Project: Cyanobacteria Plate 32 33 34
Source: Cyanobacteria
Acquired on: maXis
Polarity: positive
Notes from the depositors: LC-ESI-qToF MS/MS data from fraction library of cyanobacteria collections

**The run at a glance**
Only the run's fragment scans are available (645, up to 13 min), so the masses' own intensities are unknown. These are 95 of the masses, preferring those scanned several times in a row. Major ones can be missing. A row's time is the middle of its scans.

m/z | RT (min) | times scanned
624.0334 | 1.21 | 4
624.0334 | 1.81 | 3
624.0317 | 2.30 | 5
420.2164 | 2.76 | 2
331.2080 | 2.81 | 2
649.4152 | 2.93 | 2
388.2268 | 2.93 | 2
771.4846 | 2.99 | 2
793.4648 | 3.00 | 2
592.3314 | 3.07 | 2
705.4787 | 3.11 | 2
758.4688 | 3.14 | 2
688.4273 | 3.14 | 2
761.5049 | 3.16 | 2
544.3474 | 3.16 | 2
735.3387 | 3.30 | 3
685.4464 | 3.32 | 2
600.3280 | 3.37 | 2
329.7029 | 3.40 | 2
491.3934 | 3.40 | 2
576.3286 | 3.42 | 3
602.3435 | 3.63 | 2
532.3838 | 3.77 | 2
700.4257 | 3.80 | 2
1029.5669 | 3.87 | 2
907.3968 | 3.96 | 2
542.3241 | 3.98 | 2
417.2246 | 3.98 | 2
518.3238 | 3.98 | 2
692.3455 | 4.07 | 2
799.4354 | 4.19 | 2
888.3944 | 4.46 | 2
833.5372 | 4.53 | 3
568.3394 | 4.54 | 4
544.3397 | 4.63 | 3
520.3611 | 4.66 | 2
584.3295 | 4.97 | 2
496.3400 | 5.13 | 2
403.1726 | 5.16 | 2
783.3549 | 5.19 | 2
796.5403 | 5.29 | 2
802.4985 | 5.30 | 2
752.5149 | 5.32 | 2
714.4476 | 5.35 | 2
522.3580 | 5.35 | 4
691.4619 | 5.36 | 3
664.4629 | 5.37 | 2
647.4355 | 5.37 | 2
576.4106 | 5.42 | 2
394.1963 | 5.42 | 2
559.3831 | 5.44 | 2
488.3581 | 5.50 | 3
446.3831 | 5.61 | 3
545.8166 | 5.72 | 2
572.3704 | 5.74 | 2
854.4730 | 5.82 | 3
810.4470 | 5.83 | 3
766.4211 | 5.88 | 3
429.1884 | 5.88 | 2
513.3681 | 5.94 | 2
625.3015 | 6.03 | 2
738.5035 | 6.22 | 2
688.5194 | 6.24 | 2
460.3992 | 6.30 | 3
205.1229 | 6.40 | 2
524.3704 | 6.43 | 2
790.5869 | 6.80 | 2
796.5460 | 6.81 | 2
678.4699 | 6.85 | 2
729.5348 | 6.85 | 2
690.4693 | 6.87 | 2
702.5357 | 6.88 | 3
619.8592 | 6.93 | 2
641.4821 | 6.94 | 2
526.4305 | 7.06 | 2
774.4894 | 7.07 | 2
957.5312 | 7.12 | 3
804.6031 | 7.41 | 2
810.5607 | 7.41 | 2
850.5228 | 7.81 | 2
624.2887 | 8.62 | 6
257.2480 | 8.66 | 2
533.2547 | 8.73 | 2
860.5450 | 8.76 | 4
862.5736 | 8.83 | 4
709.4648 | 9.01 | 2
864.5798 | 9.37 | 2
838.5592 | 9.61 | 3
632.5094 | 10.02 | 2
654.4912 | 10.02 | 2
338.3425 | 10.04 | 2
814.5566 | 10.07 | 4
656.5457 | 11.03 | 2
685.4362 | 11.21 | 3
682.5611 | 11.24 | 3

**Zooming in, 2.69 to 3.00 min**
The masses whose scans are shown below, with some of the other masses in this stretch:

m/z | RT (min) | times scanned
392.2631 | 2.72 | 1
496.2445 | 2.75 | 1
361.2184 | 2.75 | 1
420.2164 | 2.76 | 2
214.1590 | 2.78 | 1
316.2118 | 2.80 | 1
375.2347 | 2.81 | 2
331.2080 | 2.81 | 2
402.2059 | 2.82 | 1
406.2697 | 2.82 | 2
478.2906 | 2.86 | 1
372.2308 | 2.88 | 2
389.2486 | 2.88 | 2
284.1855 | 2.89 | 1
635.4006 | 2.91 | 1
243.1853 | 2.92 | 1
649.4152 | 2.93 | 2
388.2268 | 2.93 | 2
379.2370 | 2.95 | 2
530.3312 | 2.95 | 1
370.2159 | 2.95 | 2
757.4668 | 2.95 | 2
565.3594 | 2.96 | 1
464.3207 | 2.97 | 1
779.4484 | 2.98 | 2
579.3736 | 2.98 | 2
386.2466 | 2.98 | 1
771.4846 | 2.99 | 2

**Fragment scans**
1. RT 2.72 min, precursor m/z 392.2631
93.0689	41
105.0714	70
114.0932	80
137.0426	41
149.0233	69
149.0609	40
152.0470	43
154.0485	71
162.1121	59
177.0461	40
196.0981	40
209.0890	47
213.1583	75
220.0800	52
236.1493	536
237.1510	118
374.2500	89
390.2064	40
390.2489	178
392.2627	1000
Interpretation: Candidate ion formulas, none certain: C19H38NO7+, score 0.81. If right, neutral C19H37NO7, [M+H]+. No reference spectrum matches.

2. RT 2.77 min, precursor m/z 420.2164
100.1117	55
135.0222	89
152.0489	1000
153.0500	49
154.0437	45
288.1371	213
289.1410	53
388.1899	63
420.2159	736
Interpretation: Fragments with one fitting formula: 100.1117 C6H14N+. Candidate ion formulas, none certain: C18H34N3O6S+, score 0.14. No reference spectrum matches.

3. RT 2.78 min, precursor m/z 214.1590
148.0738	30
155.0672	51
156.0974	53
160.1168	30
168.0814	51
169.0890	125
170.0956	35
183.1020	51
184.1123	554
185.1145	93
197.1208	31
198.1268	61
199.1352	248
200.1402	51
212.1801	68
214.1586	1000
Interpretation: C15H20N+; most likely C15H19N as [M+H]+. No structure assigned.
Structure candidates for C15H19N [M+H]+, most likely first: Cc1nc2c(C(C)C)cccc2c(C)c1C 13%; Herbindole A, Cc1c2c(c3[nH]ccc3c1C)C(C)CC2C 8%; 2,3,4-trimethyl-8-propylquinoline, CCCc1cccc2c(C)c(C)c(C)nc12 4%; not listed 75%

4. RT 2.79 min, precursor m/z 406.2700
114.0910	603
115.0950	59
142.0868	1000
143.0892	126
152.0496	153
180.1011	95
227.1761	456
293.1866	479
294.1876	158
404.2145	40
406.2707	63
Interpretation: C22H36N3O4+; most likely C22H35N3O4 as [M+H]+. No structure assigned. Class: Carboxylic acids and derivatives.
Structure candidates for C22H35N3O4 [M+H]+, most likely first: CNC(C(=O)N(C)C(C(=O)N(C)C(Cc1ccccc1)C(=O)O)C(C)C)C(C)C (in silico) 13%; not listed 87%

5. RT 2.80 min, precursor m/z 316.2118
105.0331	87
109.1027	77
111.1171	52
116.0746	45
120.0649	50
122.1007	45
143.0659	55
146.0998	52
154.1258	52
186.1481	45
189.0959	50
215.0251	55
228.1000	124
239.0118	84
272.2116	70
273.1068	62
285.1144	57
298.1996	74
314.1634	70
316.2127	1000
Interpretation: Peaks explained: 111.1171 C8H15+, 105.0331 C7H5O+. Ion formula probably C16H30NO5+.

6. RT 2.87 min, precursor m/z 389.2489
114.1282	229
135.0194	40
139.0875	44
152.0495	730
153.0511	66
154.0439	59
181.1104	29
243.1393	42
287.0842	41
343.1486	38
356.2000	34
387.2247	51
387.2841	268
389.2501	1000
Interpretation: Fragments with one fitting formula: 139.0875 C7H11N2O+, 114.1282 C7H16N+. No formula scored well. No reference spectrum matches.

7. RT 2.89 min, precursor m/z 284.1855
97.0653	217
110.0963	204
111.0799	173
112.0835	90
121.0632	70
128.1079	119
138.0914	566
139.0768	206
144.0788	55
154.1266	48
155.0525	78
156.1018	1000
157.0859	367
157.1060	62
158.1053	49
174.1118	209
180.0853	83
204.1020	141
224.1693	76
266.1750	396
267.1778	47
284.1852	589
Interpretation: Fragments: 156.1018 C8H14NO2+, 138.0914 C8H12NO+. Composition C15H26NO4+; not identified further.

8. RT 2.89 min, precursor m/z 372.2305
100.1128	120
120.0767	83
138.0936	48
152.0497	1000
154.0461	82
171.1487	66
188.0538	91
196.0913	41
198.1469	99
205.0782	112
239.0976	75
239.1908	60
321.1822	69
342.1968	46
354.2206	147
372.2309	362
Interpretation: Precursor loses H2O to 354.2206. Fragments with one fitting formula: 100.1128 C6H14N+. No formula scored well. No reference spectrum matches.

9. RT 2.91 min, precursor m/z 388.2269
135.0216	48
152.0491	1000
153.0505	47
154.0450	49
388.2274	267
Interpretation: Candidate ion formulas, none certain: C18H34N3O4S+, score 0.16. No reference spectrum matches.

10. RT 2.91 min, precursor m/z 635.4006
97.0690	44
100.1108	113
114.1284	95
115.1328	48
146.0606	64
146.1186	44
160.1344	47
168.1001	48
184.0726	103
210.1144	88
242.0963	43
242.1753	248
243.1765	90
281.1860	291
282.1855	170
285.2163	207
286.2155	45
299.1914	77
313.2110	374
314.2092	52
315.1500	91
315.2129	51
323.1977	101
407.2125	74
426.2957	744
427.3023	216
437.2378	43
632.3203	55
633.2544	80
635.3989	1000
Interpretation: Fragments with one fitting formula: 160.1344 C8H18NO2+, 146.1186 C7H16NO2+, 114.1284 C7H16N+. No formula scored well. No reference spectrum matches.

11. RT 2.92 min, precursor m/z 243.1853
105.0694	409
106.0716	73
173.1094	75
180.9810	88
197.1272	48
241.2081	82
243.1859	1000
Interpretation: Ion formula probably C16H23N2+. Another ion of the same compound would help confirm this.

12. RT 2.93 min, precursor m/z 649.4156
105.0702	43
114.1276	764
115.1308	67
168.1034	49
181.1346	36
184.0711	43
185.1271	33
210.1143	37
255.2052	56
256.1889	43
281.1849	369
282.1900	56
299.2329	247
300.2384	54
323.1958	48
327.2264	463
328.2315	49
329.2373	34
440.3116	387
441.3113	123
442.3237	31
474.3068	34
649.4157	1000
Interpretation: Fragments with one fitting formula: 168.1034 C9H14NO2+, 114.1276 C7H16N+, 105.0702 C8H9+. No formula scored well. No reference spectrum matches.

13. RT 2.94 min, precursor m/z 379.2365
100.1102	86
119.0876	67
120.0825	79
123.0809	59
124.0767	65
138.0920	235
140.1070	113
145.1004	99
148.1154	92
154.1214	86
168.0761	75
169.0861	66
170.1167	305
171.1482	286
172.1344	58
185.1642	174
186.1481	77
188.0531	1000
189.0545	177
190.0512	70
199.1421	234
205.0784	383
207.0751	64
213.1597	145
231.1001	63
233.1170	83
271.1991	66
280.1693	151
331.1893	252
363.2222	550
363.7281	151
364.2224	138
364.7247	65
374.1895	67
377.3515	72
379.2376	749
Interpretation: Fragments with one fitting formula: 172.1344 C9H18NO2+, 124.0767 C7H10NO+. No formula scored well. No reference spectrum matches.

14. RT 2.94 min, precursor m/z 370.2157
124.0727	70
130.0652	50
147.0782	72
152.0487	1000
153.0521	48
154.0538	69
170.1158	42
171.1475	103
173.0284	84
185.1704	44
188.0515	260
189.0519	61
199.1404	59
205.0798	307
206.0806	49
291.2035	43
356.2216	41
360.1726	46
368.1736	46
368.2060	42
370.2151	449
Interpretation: Ion formula probably C21H28N3O3+. This scan alone may not settle the call.

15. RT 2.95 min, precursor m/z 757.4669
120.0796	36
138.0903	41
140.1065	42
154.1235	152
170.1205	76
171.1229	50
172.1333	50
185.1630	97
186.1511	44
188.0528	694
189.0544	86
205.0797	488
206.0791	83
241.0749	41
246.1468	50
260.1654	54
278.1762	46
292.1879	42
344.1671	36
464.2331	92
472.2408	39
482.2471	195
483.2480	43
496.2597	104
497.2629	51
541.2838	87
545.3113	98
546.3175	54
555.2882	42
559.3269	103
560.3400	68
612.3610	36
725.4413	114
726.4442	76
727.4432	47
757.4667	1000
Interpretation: Precursor loses CH4O to 725.4413. Peaks explained: 725.4413 C39H61N6O5S+, 205.0797 C11H13N2S+, 188.0528 C11H10NS+, 154.1235 C9H16NO+. C40H65N6O6S+; most likely C40H64N6O6S as [M+H]+. No structure assigned.
Structure candidates for C40H64N6O6S [M+H]+, most likely first: CCC(C)C(C(CC(=O)N1CCCC1C(OC)C(C)C(=O)NC(Cc1ccccc1)c1nccs1)OC)N(C)C(=O)C(NC(=O)C(C)(C)NC)C(C)C 18%; CCC(C)C(C(CC(=O)N1CCCC1C(OC)C(C)C(=O)NC(Cc1ccccc1)c1nccs1)OC)N(C)C(=O)C(NC(=O)C(C)(C)CN)C(C)C 7%; CCC(C)C(C(CC(=O)N1CCCC1C(OC)C(C)C(=O)NC(Cc1ccccc1)c1nccs1)OC)N(C)C(=O)C(NC(=O)C(N)C(C)C)C(C)C 4%; not listed 71%

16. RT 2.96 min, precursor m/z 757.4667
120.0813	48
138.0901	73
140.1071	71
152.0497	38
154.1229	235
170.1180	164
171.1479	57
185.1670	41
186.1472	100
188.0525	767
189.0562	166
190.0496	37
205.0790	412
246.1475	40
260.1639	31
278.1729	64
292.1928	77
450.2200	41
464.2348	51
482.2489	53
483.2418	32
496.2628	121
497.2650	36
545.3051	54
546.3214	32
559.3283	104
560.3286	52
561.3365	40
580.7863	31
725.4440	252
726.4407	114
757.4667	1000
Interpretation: Precursor loses CH4O to 725.4440. Fragment formulas: 725.4440 C39H61N6O5S+, 205.0790 C11H13N2S+, 188.0525 C11H10NS+. C40H65N6O6S+; most likely C40H64N6O6S as [M+H]+. No structure assigned.
Structure candidates for C40H64N6O6S [M+H]+, most likely first: CCC(C)C(C(CC(=O)N1CCCC1C(OC)C(C)C(=O)NC(Cc1ccccc1)c1nccs1)OC)N(C)C(=O)C(NC(=O)C(C)(C)NC)C(C)C 18%; CCC(C)C(C(CC(=O)N1CCCC1C(OC)C(C)C(=O)NC(Cc1ccccc1)c1nccs1)OC)N(C)C(=O)C(NC(=O)C(C)(C)CN)C(C)C 7%; CCC(C)C(C(CC(=O)N1CCCC1C(OC)C(C)C(=O)NC(Cc1ccccc1)c1nccs1)OC)N(C)C(=O)C(NC(=O)C(N)C(C)C)C(C)C 4%; not listed 71%

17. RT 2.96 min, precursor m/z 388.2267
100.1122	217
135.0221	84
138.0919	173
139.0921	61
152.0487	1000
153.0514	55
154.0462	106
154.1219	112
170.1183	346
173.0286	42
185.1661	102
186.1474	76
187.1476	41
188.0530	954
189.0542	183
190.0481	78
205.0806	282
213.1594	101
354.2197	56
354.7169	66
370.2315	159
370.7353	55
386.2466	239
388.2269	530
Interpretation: Fragments with one fitting formula: 100.1122 C6H14N+. Candidate ion formulas, none certain: C18H34N3O4S+, score 0.11. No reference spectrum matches.

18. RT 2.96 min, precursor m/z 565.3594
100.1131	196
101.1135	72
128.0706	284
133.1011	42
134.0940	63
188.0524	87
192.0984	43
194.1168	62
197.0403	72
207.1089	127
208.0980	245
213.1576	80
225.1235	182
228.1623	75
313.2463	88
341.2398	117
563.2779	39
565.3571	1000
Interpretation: Fragments with one fitting formula: 133.1011 C10H13+, 100.1131 C6H14N+. No formula scored well. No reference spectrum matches.

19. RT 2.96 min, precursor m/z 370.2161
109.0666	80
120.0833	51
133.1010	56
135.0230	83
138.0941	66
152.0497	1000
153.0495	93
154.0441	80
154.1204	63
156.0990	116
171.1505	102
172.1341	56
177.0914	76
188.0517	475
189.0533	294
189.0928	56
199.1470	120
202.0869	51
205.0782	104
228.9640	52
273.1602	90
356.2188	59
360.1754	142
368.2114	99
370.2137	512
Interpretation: Fragments with one fitting formula: 171.1505 C9H19N2O+, 133.1010 C10H13+. Candidate ion formulas, none certain: C18H32N3O3S+, score 0.18. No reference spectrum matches.

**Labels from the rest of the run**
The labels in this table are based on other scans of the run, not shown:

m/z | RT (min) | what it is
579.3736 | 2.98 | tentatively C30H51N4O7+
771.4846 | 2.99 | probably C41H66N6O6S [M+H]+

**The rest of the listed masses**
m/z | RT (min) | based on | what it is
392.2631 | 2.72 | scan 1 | unknown
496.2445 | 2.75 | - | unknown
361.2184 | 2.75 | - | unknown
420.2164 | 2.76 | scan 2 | unknown
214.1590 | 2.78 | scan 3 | probably C15H19N [M+H]+
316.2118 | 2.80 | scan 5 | tentatively C16H30NO5+
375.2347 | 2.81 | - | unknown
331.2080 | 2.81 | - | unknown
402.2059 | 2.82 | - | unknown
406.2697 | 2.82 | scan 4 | probably C22H35N3O4 [M+H]+
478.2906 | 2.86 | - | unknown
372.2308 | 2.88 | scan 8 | unknown
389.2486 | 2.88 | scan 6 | unknown
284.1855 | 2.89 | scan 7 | C15H26NO4+
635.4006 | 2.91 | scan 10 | unknown
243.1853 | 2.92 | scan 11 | tentatively C16H23N2+
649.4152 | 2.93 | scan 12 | unknown
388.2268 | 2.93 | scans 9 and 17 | unknown
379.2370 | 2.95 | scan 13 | unknown
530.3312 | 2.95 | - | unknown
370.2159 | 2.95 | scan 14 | tentatively C21H28N3O3+
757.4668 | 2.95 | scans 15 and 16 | probably C40H64N6O6S [M+H]+
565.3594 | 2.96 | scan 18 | unknown
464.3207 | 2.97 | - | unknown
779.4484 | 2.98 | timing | probably [M+Na]+ of the molecule that gives 757.4668 (C40H64N6O6S)
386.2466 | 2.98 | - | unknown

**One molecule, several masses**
- At 2.95 min, 2 masses probably come from one molecule, C40H64N6O6S: 757.4668 [M+H]+ and 779.4484 [M+Na]+.